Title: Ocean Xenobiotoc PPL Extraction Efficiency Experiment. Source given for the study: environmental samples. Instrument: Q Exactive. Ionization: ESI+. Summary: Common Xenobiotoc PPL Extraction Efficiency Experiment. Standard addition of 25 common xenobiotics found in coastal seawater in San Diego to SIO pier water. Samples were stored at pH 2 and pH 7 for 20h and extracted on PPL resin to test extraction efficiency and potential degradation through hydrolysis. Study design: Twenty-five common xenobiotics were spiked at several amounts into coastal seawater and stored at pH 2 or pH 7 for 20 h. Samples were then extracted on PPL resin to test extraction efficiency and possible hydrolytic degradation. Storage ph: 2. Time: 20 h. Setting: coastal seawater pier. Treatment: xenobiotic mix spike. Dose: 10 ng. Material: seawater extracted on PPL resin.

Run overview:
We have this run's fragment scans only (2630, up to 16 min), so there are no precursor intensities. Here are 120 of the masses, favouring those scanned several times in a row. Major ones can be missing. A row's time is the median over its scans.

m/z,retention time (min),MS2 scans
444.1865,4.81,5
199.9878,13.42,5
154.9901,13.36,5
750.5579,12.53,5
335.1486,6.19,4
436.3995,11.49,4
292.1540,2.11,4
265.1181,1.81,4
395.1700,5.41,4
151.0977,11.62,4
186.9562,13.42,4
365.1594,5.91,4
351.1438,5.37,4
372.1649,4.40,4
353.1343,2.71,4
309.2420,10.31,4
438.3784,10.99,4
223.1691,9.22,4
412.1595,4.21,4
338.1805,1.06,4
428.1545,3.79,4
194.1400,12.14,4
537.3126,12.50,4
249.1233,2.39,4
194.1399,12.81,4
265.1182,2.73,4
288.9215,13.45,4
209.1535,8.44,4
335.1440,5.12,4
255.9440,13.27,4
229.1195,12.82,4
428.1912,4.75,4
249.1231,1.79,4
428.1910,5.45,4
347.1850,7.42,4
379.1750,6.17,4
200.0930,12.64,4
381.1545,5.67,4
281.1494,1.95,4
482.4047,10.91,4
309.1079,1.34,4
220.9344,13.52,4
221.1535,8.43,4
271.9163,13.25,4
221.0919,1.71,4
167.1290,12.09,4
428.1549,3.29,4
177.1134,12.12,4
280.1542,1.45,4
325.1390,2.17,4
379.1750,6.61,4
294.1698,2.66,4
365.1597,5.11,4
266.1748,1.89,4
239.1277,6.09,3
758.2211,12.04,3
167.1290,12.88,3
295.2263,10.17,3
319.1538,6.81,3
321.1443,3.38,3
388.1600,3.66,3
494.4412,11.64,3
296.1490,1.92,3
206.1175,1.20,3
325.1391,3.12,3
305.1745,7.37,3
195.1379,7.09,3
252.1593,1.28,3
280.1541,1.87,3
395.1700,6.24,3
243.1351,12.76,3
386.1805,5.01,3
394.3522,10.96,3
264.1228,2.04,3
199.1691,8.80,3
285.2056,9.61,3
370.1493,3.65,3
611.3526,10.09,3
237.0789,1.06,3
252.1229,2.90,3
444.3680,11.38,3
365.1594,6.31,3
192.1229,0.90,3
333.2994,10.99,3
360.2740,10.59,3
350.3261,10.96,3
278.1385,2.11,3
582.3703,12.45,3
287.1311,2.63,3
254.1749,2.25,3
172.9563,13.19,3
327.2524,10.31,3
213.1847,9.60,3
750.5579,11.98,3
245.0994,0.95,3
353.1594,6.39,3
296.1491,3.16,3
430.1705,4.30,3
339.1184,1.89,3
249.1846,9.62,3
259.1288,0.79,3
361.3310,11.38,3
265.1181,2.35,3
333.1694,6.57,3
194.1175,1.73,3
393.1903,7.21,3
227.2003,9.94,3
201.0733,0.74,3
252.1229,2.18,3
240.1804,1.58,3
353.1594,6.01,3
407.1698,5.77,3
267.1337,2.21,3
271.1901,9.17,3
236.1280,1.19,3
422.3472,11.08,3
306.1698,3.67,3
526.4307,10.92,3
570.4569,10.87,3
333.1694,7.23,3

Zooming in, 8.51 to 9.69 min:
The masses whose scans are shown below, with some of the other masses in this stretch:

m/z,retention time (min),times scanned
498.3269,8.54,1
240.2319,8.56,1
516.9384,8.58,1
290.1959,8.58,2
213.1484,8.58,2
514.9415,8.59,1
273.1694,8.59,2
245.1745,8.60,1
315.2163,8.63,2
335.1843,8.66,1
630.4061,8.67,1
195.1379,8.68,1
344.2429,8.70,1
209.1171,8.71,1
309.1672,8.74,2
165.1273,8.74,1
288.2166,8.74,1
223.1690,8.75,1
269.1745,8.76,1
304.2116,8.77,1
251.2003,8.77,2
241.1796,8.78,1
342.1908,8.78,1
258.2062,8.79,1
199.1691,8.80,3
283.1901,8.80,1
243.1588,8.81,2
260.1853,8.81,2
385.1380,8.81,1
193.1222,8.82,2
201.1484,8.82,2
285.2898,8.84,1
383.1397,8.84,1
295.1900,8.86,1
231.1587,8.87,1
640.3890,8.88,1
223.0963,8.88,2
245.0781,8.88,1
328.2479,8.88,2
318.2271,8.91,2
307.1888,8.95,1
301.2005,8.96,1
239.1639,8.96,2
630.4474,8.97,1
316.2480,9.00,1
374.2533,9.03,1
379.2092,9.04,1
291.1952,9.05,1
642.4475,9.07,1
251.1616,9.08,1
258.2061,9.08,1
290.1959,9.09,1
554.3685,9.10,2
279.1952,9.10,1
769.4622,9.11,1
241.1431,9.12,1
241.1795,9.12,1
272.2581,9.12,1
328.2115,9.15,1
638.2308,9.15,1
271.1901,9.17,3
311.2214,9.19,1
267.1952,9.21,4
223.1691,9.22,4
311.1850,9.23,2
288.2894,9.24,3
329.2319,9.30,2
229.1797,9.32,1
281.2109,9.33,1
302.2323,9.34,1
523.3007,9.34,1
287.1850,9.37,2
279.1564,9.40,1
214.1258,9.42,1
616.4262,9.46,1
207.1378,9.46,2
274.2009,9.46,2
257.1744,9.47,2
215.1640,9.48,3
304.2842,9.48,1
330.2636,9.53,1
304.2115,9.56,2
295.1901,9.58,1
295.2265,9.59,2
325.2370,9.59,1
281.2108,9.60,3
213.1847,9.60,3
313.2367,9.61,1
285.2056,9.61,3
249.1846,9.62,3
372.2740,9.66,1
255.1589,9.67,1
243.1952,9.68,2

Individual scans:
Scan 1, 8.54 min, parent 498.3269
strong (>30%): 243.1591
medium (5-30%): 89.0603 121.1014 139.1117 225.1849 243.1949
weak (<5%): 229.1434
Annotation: Ion C23H48NO10+, likely [M+NH4]+ of C23H44O10; structure open. Confidence 0.97.
Fragment ions: 243.1591: C13H23O4+ | 229.1434: C12H21O4+ | 225.1849: C14H25O2+ | 139.1117: C9H15O+ | 121.1014: C9H13+ | 89.0603: C4H9O2+
Possible structures for C23H44O10 [M+NH4]+ (probability): COC(=O)CCCCCCCCC(=O)OCCOCCOCCOCCOCCOCCO (in silico) (0.11) | none of these (0.89)

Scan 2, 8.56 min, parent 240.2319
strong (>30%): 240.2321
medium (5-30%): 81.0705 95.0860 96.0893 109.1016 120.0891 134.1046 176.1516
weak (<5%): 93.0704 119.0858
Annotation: Best ion formula, uncertain: C15H30NO+.

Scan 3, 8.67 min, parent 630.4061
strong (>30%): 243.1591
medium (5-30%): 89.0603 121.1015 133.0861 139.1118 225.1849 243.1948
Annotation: Ion C29H60NO13+, likely [M+NH4]+ of C29H56O13; structure open. Confidence 0.87.
Fragment ions: 243.1591: C13H23O4+ | 225.1849: C14H25O2+ | 139.1118: C9H15O+ | 133.0861: C6H13O3+ | 121.1015: C9H13+ | 89.0603: C4H9O2+

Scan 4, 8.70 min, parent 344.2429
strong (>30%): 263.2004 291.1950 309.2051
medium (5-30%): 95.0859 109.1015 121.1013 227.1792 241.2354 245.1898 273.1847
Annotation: Ion C18H34NO5+, likely [M+NH4]+ of C18H30O5; structure open. Confidence 0.98.
Fragment ions: 273.1847: C18H25O2+ | 263.2004: C17H27O2+ | 245.1898: C17H25O+ | 227.1792: C17H23+ | 121.1013: C9H13+ | 109.1015: C8H13+ | 95.0859: C7H11+

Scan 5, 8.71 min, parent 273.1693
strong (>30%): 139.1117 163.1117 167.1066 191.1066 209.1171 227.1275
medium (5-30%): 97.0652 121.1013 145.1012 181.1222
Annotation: Ion C14H25O5+, likely [M+H]+ of C14H24O5; structure open. Confidence 1.00.
Fragment ions: 227.1275: C12H19O4+ (C2H6O lost) | 209.1171: C12H17O3+ | 191.1066: C12H15O2+ | 181.1222: C11H17O2+ (C3H8O3 lost) | 167.1066: C10H15O2+ | 163.1117: C11H15O+ | 145.1012: C11H13+ | 139.1117: C9H15O+ | 121.1013: C9H13+ | 97.0652: C6H9O+

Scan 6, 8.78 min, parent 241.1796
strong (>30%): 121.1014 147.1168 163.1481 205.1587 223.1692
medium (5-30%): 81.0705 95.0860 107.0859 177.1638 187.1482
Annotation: Ion C14H25O3+, likely [M+H]+ of C14H24O3; structure open. Confidence 0.94.
Fragment ions: 223.1692: C14H23O2+ (H2O lost) | 205.1587: C14H21O+ (2 H2O lost) | 187.1482: C14H19+ (3 H2O lost) | 177.1638: C13H21+ (CH2O2 + H2O lost) | 163.1481: C12H19+ (C2H6O3 lost) | 147.1168: C11H15+ | 121.1014: C9H13+ | 107.0859: C8H11+ | 95.0860: C7H11+ | 81.0705: C6H9+

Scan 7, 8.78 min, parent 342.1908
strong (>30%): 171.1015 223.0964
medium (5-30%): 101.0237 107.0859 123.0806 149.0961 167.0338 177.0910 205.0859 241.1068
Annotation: Ion C17H28NO6+, likely [M+NH4]+ of C17H24O6; structure open. Confidence 0.90.
Fragment ions: 241.1068: C12H17O5+ | 223.0964: C12H15O4+ | 177.0910: C11H13O2+ | 171.1015: C9H15O3+ | 167.0338: C8H7O4+ | 149.0961: C10H13O+ | 123.0806: C8H11O+ | 107.0859: C8H11+ | 101.0237: C4H5O3+

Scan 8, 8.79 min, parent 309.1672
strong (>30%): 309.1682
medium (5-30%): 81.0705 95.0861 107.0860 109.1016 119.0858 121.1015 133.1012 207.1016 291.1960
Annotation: The ion is C15H26NaO5+. Another ion of the same compound would help confirm this. Confidence 0.97.
Fragment ions: 309.1682: C15H26NaO5+ (precursor) | 207.1016: C12H15O3+ | 133.1012: C10H13+ | 121.1015: C9H13+ | 119.0858: C9H11+ | 109.1016: C8H13+ | 107.0860: C8H11+ | 95.0861: C7H11+ | 81.0705: C6H9+

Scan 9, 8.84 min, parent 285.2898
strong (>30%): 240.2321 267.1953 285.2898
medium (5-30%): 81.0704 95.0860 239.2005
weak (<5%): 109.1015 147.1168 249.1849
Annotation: Likely N-[3-(Dimethylamino)propyl]dodecanamide, CCCCCCCCCCCC(=O)NCCCN(C)C or a close isomer (C17H36N2O, [M+H]+). Confidence 0.71.
Fragment ions: 285.2898: C17H37N2O+ (precursor) | 240.2321: C15H30NO+ (C2H7N lost) | 147.1168: C11H15+ | 109.1015: C8H13+ | 95.0860: C7H11+ | 81.0704: C6H9+

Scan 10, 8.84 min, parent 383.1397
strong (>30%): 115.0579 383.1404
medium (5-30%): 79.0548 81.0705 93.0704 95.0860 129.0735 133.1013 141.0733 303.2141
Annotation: Low-mass fragments fit 133.1013 C10H13+, 95.0860 C7H11+, 93.0704 C7H9+, 81.0705 C6H9+, 79.0548 C6H7+.

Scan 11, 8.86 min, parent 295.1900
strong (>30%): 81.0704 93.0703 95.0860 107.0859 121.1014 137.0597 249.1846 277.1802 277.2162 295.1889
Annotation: Losses from the precursor: H2O to 277.1802, CH2O2 to 249.1846. Low-mass fragments fit 121.1014 C9H13+, 107.0859 C8H11+, 95.0860 C7H11+, 93.0703 C7H9+, 81.0704 C6H9+.

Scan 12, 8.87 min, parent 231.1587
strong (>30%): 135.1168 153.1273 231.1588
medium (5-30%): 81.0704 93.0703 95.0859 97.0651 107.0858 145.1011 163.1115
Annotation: [M+H]+ of C12H22O4; a weak lead is 11-methoxy-11-oxoundecanoic acid, COC(=O)CCCCCCCCCC(=O)O or something close to it. Confidence 0.51.
Fragment ions: 231.1588: C12H23O4+ (precursor) | 163.1115: C11H15O+ | 153.1273: C10H17O+ (C2H6O3 lost) | 145.1011: C11H13+ | 135.1168: C10H15+ | 107.0858: C8H11+ | 97.0651: C6H9O+ | 95.0859: C7H11+ | 93.0703: C7H9+ | 81.0704: C6H9+
Possible structures for C12H22O4 [M+H]+ (probability): 11-methoxy-11-oxoundecanoic acid, COC(=O)CCCCCCCCCC(=O)O (0.14) | Dodecanedioic acid, O=C(O)CCCCCCCCCCC(=O)O (0.13) | none of these (0.73)

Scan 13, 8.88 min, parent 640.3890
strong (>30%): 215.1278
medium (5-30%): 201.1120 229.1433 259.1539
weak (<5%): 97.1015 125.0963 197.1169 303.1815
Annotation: Ion C30H58NO13+, likely [M+NH4]+ of C30H54O13; structure open. Confidence 0.94.
Fragment ions: 303.1815: C15H27O6+ | 259.1539: C13H23O5+ | 229.1433: C12H21O4+ | 215.1278: C11H19O4+ | 201.1120: C10H17O4+ | 197.1169: C11H17O3+ | 125.0963: C8H13O+ | 97.1015: C7H13+

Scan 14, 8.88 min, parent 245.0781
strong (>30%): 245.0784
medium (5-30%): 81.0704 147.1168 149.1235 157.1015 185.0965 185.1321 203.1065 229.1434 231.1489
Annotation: Ion C12H14NaO4+, likely [M+Na]+ of C12H14O4; structure open.

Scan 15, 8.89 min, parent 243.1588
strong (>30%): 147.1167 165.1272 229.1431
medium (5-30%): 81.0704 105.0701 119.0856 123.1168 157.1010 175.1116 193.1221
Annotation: Tentatively the lipid FA 12:2;O2 methyl ester (C13H22O4, [M+H]+). Confidence 0.55.
Fragment ions: 229.1431: C12H21O4+ (CH2 lost) | 193.1221: C12H17O2+ | 175.1116: C12H15O+ | 165.1272: C11H17O+ (C2H6O3 lost) | 157.1010: C12H13+ | 147.1167: C11H15+ | 123.1168: C9H15+ | 119.0856: C9H11+ | 105.0701: C8H9+ | 81.0704: C6H9+

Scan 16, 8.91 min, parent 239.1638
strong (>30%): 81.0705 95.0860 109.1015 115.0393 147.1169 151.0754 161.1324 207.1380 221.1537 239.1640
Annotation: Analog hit: Methyl jasmonate | CCC=CCC1C(=O)CCC1CC(=O)OC | [M+H]+ | delta +14.0157 | +CH2. 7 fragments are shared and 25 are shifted. Formula C14H22O3, [M+H]+. The scaffold is a hypothesis.
Fragment ions: 239.1640: C14H23O3+ (precursor) | 221.1537: C14H21O2+ (H2O lost) | 207.1380: C13H19O2+ (CH4O lost) | 161.1324: C12H17+ (C2H6O3 lost) | 151.0754: C9H11O2+ (C5H12O lost) | 147.1169: C11H15+ (C3H8O3 lost) | 109.1015: C8H13+ | 95.0860: C7H11+ | 81.0705: C6H9+

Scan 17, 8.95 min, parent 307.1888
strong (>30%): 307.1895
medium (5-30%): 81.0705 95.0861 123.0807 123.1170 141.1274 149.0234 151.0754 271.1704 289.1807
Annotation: Low-mass fragments fit 149.0234 C8H5O3+, 141.1274 C9H17O+, 123.1170 C9H15+, 123.0807 C8H11O+, 95.0861 C7H11+, 81.0705 C6H9+. Commonly read as 149.0234 (phthalate), though other structures fit.

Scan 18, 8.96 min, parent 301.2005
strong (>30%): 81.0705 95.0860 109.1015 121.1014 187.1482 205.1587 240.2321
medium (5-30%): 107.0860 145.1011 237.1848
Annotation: Ion C16H29O5+, likely [M+H]+ of C16H28O5; structure open. Confidence 0.96.
Fragment ions: 237.1848: C15H25O2+ (CH2O2 + H2O lost) | 205.1587: C14H21O+ | 187.1482: C14H19+ | 145.1011: C11H13+ | 121.1014: C9H13+ | 109.1015: C8H13+ | 107.0860: C8H11+ | 95.0860: C7H11+ | 81.0705: C6H9+

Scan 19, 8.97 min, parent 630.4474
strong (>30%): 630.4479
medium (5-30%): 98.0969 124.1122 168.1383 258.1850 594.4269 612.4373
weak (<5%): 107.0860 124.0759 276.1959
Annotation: Ion C36H60N3O6+, likely [M+H]+ of C36H59N3O6; structure open. Confidence 0.87.
Fragment ions: 630.4479: C36H60N3O6+ (precursor) | 612.4373: C36H58N3O5+ (H2O lost) | 594.4269: C36H56N3O4+ (2 H2O lost) | 276.1959: C17H26NO2+ | 258.1850: C17H24NO+ | 168.1383: C10H18NO+ | 124.1122: C8H14N+ | 124.0759: C7H10NO+ | 107.0860: C8H11+ | 98.0969: C6H12N+

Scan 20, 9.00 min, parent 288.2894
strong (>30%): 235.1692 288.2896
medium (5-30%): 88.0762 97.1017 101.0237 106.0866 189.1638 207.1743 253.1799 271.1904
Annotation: The ion is C17H38NO2+. Much of the strong signal is not assigned to this ion.

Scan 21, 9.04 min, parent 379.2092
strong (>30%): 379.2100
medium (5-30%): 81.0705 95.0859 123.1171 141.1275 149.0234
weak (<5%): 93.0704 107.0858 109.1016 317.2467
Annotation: Ion C19H32NaO6+, likely [M+Na]+ of C19H32O6; structure open. Confidence 0.80.
Fragment ions: 379.2100: C19H32NaO6+ (precursor) | 149.0234: C8H5O3+ | 141.1275: C9H17O+ | 123.1171: C9H15+ | 109.1016: C8H13+ | 107.0858: C8H11+ | 95.0859: C7H11+ | 93.0704: C7H9+ | 81.0705: C6H9+

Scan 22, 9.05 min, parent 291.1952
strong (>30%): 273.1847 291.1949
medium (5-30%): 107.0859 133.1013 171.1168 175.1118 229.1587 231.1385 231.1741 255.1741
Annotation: Ion C18H27O3+, likely [M+H]+ of C18H26O3; structure open. Confidence 0.96.
Fragment ions: 291.1949: C18H27O3+ (precursor) | 255.1741: C18H23O+ (2 H2O lost) | 231.1741: C16H23O+ (C2H4O2 lost) | 231.1385: C15H19O2+ (C3H8O lost) | 229.1587: C16H21O+ (C2H6O2 lost) | 175.1118: C12H15O+ | 171.1168: C13H15+ | 133.1013: C10H13+ | 107.0859: C8H11+

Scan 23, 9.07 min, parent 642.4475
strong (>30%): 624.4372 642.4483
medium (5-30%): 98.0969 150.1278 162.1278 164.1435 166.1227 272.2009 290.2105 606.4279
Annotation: Best ion formula, uncertain: C37H60N3O6+. Confidence 0.54.
Fragment ions: 642.4483: C37H60N3O6+ (precursor) | 624.4372: C37H58N3O5+ (H2O lost) | 606.4279: C37H56N3O4+ (2 H2O lost) | 272.2009: C18H26NO+ | 166.1227: C10H16NO+ | 164.1435: C11H18N+ | 162.1278: C11H16N+ | 150.1278: C10H16N+ | 98.0969: C6H12N+

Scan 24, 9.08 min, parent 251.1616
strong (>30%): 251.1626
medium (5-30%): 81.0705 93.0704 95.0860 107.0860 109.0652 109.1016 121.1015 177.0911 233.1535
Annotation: Ion C13H24NaO3+, likely [M+Na]+ of C13H24O3; structure open. Another ion of the same compound would help confirm this. Confidence 0.83.
Fragment ions: 251.1626: C13H24NaO3+ (precursor) | 121.1015: C9H13+ | 109.1016: C8H13+ | 109.0652: C7H9O+ | 107.0860: C8H11+ | 95.0860: C7H11+ | 93.0704: C7H9+ | 81.0705: C6H9+

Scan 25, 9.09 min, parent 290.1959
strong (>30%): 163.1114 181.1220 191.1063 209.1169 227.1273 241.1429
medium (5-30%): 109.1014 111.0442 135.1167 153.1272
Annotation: Ion C14H28NO5+, likely [M+NH4]+ of C14H24O5; structure open. Confidence 1.00.
Fragment ions: 209.1169: C12H17O3+ | 191.1063: C12H15O2+ | 181.1220: C11H17O2+ | 163.1114: C11H15O+ | 153.1272: C10H17O+ | 135.1167: C10H15+ | 111.0442: C6H7O2+ | 109.1014: C8H13+

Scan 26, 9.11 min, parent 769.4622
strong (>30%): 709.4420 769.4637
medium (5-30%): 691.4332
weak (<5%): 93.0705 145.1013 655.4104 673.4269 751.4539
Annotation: Low-mass fragments fit 145.1013 C11H13+, 93.0705 C7H9+.

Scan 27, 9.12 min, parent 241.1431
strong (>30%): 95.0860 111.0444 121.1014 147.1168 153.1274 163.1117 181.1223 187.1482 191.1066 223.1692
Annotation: The ion is C13H21O4+. Confidence 0.99.
Fragment ions: 191.1066: C12H15O2+ | 181.1223: C11H17O2+ (C2H4O2 lost) | 163.1117: C11H15O+ (C2H6O3 lost) | 153.1274: C10H17O+ (C3H4O3 lost) | 147.1168: C11H15+ (C2H6O4 lost) | 121.1014: C9H13+ | 111.0444: C6H7O2+ | 95.0860: C7H11+
Possible structures for C13H20O4 [M+H]+ (probability): methyl 7-(3-hydroxy-5-oxocyclopenten-1-yl)heptanoate, COC(=O)CCCCCCC1=CC(O)CC1=O (0.09) | methyl 7-(2,5-dioxocyclopentyl)heptanoate, COC(=O)CCCCCCC1C(=O)CCC1=O (0.09) | methyl 7-(2-methyl-5-oxo-2H-furan-4-yl)heptanoate, COC(=O)CCCCCCC1=CC(C)OC1=O (0.04) | methyl 7-(4-hydroxy-5-oxocyclopenten-1-yl)heptanoate, COC(=O)CCCCCCC1=CCC(O)C1=O (0.04) | none of these (0.74)

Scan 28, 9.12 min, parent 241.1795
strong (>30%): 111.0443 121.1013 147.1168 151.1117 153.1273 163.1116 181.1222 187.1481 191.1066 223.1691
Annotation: Ion C14H25O3+, likely [M+H]+ of C14H24O3; structure open. Confidence 0.76.
Fragment ions: 223.1691: C14H23O2+ (H2O lost) | 187.1481: C14H19+ (3 H2O lost) | 181.1222: C11H17O2+ (C3H8O lost) | 163.1116: C11H15O+ | 153.1273: C10H17O+ (C4H8O2 lost) | 151.1117: C10H15O+ (C4H10O2 lost) | 147.1168: C11H15+ | 121.1013: C9H13+ | 111.0443: C6H7O2+

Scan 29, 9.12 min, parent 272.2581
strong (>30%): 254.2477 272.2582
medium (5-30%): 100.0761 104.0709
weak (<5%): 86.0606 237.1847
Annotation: Ion C16H34NO2+, likely [M+H]+ of C16H33NO2; structure open. Confidence 0.76.
Fragment ions: 272.2582: C16H34NO2+ (precursor) | 254.2477: C16H32NO+ (H2O lost) | 104.0709: C4H10NO2+ | 100.0761: C5H10NO+ | 86.0606: C4H8NO+

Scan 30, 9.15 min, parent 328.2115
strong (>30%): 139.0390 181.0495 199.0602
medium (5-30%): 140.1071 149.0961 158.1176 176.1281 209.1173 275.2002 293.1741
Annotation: The ion is C17H30NO5+. Confidence 0.92.
Fragment ions: 209.1173: C12H17O3+ | 199.0602: C9H11O5+ | 176.1281: C8H18NO3+ | 158.1176: C8H16NO2+ | 149.0961: C10H13O+ | 139.0390: C7H7O3+

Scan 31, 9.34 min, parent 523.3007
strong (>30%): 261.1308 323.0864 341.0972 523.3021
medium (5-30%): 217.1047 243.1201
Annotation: Ion C23H49NaO9P+, likely [M+Na]+ of C23H49O9P; structure open. Confidence 0.90. Class: Organic phosphoric acids and derivatives. Another ion of the same compound would help confirm this.
Fragment ions: 523.3021: C23H49NaO9P+ (precursor) | 341.0972: C10H23NaO9P+ | 261.1308: C10H22NaO6+ | 243.1201: C10H20NaO5+ | 217.1047: C8H18NaO5+

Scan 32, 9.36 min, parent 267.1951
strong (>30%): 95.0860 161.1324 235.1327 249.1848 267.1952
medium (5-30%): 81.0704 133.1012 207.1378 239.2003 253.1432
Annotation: The ion is C16H27O3+. Confidence 1.00.
Fragment ions: 267.1952: C16H27O3+ (precursor) | 249.1848: C16H25O2+ (H2O lost) | 239.2003: C15H27O2+ (CO lost) | 207.1378: C13H19O2+ (C3H8O lost) | 161.1324: C12H17+ | 133.1012: C10H13+ | 95.0860: C7H11+ | 81.0704: C6H9+

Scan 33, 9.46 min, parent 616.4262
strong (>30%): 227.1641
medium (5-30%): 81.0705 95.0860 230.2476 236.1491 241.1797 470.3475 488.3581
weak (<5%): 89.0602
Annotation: Low-mass fragments fit 95.0860 C7H11+, 81.0705 C6H9+.

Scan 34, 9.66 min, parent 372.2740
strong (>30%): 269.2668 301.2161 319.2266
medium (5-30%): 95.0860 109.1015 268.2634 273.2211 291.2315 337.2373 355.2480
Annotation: The ion is C20H38NO5+.

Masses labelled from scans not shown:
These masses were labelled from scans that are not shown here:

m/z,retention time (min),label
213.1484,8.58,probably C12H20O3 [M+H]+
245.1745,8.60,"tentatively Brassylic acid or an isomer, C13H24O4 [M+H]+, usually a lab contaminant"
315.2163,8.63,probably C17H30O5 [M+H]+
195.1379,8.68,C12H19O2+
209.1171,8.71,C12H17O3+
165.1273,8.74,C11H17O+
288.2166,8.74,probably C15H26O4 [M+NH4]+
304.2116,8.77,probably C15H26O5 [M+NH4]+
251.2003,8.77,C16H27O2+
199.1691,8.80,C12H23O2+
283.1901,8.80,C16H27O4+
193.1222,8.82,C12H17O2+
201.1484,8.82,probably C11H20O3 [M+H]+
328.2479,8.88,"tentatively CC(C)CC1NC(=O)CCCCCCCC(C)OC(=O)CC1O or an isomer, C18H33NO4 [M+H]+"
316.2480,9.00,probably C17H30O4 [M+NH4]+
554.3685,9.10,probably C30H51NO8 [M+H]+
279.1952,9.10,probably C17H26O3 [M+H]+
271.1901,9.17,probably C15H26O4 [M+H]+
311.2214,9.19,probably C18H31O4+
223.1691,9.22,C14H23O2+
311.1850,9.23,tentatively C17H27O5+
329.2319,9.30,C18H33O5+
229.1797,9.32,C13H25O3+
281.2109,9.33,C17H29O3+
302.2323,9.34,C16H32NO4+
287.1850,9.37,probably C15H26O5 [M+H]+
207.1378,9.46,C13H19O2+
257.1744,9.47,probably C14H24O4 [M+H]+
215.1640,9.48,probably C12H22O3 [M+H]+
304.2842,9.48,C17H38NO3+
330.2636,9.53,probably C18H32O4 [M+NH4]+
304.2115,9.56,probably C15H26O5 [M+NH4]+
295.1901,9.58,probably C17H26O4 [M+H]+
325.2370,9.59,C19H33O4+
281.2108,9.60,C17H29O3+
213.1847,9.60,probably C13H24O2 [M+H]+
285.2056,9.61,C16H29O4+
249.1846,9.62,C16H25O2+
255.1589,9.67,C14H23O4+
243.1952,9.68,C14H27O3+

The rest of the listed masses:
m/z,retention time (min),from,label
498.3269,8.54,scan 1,probably C23H44O10 [M+NH4]+
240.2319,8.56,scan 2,tentatively C15H30NO+
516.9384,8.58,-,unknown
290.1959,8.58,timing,probably [M+NH4]+ of the molecule that gives 273.1694 (C14H24O5)
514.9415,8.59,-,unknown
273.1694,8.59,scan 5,probably C14H24O5 [M+H]+
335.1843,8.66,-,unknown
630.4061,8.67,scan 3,probably C29H56O13 [M+NH4]+
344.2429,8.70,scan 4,probably C18H30O5 [M+NH4]+
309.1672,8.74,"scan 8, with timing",probably [M+Na]+ of the molecule that gives 304.2116 (C15H26O5)
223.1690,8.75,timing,probably [M+H-H2O]+ of the molecule that gives 241.1796 (C14H24O3)
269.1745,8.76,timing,probably [M+H-H2O]+ of the molecule that gives 304.2116 (C15H26O5)
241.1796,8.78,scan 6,probably C14H24O3 [M+H]+
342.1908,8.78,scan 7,probably C17H24O6 [M+NH4]+
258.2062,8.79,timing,probably [M+NH4]+ of the molecule that gives 241.1796 (C14H24O3)
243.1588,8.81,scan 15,"tentatively FA 12:2;O2 methyl ester, C13H22O4 [M+H]+"
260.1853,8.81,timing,probably [M+NH4]+ of the molecule that gives 243.1588 (tentatively FA 12:2;O2 methyl ester)
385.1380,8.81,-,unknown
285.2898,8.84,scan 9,"likely N-[3-(Dimethylamino)propyl]dodecanamide or an isomer, C17H36N2O [M+H]+, usually a lab contaminant"
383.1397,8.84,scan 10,unknown
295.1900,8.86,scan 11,unknown
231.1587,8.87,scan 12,"tentatively 11-methoxy-11-oxoundecanoic acid or an isomer, C12H22O4 [M+H]+"
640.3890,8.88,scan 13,probably C30H54O13 [M+NH4]+
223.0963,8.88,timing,probably [M+H]+ of the molecule that gives 245.0781 (C12H14O4)
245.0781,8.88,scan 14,probably C12H14O4 [M+Na]+
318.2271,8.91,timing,probably [M+NH4]+ of the molecule that gives 301.2005 (C16H28O5)
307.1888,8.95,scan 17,unknown
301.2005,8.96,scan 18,probably C16H28O5 [M+H]+
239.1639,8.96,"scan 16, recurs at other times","probably C14H22O3 [M+H]+ (perhaps background, or a peak's tail)"
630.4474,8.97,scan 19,probably C36H59N3O6 [M+H]+
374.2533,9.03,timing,probably [M+NH4]+ of the molecule that gives 379.2092 (C19H32O6)
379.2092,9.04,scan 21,probably C19H32O6 [M+Na]+
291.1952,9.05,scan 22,probably C18H26O3 [M+H]+
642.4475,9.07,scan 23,tentatively C37H60N3O6+
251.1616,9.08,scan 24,probably C13H24O3 [M+Na]+
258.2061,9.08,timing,probably [M+NH4]+ of the molecule that gives 241.1795 (C14H24O3)
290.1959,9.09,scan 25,probably C14H24O5 [M+NH4]+
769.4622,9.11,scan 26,unknown
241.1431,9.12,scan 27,C13H21O4+
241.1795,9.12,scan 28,probably C14H24O3 [M+H]+
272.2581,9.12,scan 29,probably C16H33NO2 [M+H]+
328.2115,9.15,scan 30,C17H30NO5+
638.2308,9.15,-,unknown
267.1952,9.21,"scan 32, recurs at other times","C16H27O3+ (perhaps background, or a peak's tail)"
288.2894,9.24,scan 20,probably C17H38NO2+ (the spectrum may be mixed)
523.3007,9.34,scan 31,probably C23H49O9P [M+Na]+
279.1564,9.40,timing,probably [M+Na]+ of the molecule that gives 257.1744 (C14H24O4)
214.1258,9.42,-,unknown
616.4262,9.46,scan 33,unknown
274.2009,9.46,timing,probably [M+NH4]+ of the molecule that gives 257.1744 (C14H24O4)
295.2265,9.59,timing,probably [M+H-H2O]+ of the molecule that gives 330.2636 (C18H32O4)
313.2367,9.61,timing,probably [M+H]+ of the molecule that gives 330.2636 (C18H32O4)
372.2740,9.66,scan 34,probably C20H38NO5+

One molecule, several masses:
- At 8.59 min, 2 masses probably come from one molecule, C14H24O5: 273.1694 [M+H]+ and 290.1959 [M+NH4]+.
- At 8.77 min, 3 masses probably come from one molecule, C15H26O5: 304.2116 [M+NH4]+, 309.1672 [M+Na]+ and 269.1745 [M+H-H2O]+.
- At 8.78 min, 3 masses probably come from one molecule, C14H24O3: 241.1796 [M+H]+, 258.2062 [M+NH4]+ and 223.1690 [M+H-H2O]+.
- At 8.81 min, 2 masses probably come from one molecule, tentatively FA 12:2;O2 methyl ester (C13H22O4): 243.1588 [M+H]+ and 260.1853 [M+NH4]+.
- At 8.88 min, 2 masses probably come from one molecule, C12H14O4: 245.0781 [M+Na]+ and 223.0963 [M+H]+.
- At 8.96 min, 2 masses probably come from one molecule, C16H28O5: 301.2005 [M+H]+ and 318.2271 [M+NH4]+.
- At 9.04 min, 2 masses probably come from one molecule, C19H32O6: 379.2092 [M+Na]+ and 374.2533 [M+NH4]+.
- At 9.12 min, 2 masses probably come from one molecule, C14H24O3: 241.1795 [M+H]+ and 258.2061 [M+NH4]+.
- At 9.47 min, 3 masses probably come from one molecule, C14H24O4: 257.1744 [M+H]+, 279.1564 [M+Na]+ and 274.2009 [M+NH4]+.
- At 9.53 min, 3 masses probably come from one molecule, C18H32O4: 330.2636 [M+NH4]+, 313.2367 [M+H]+ and 295.2265 [M+H-H2O]+.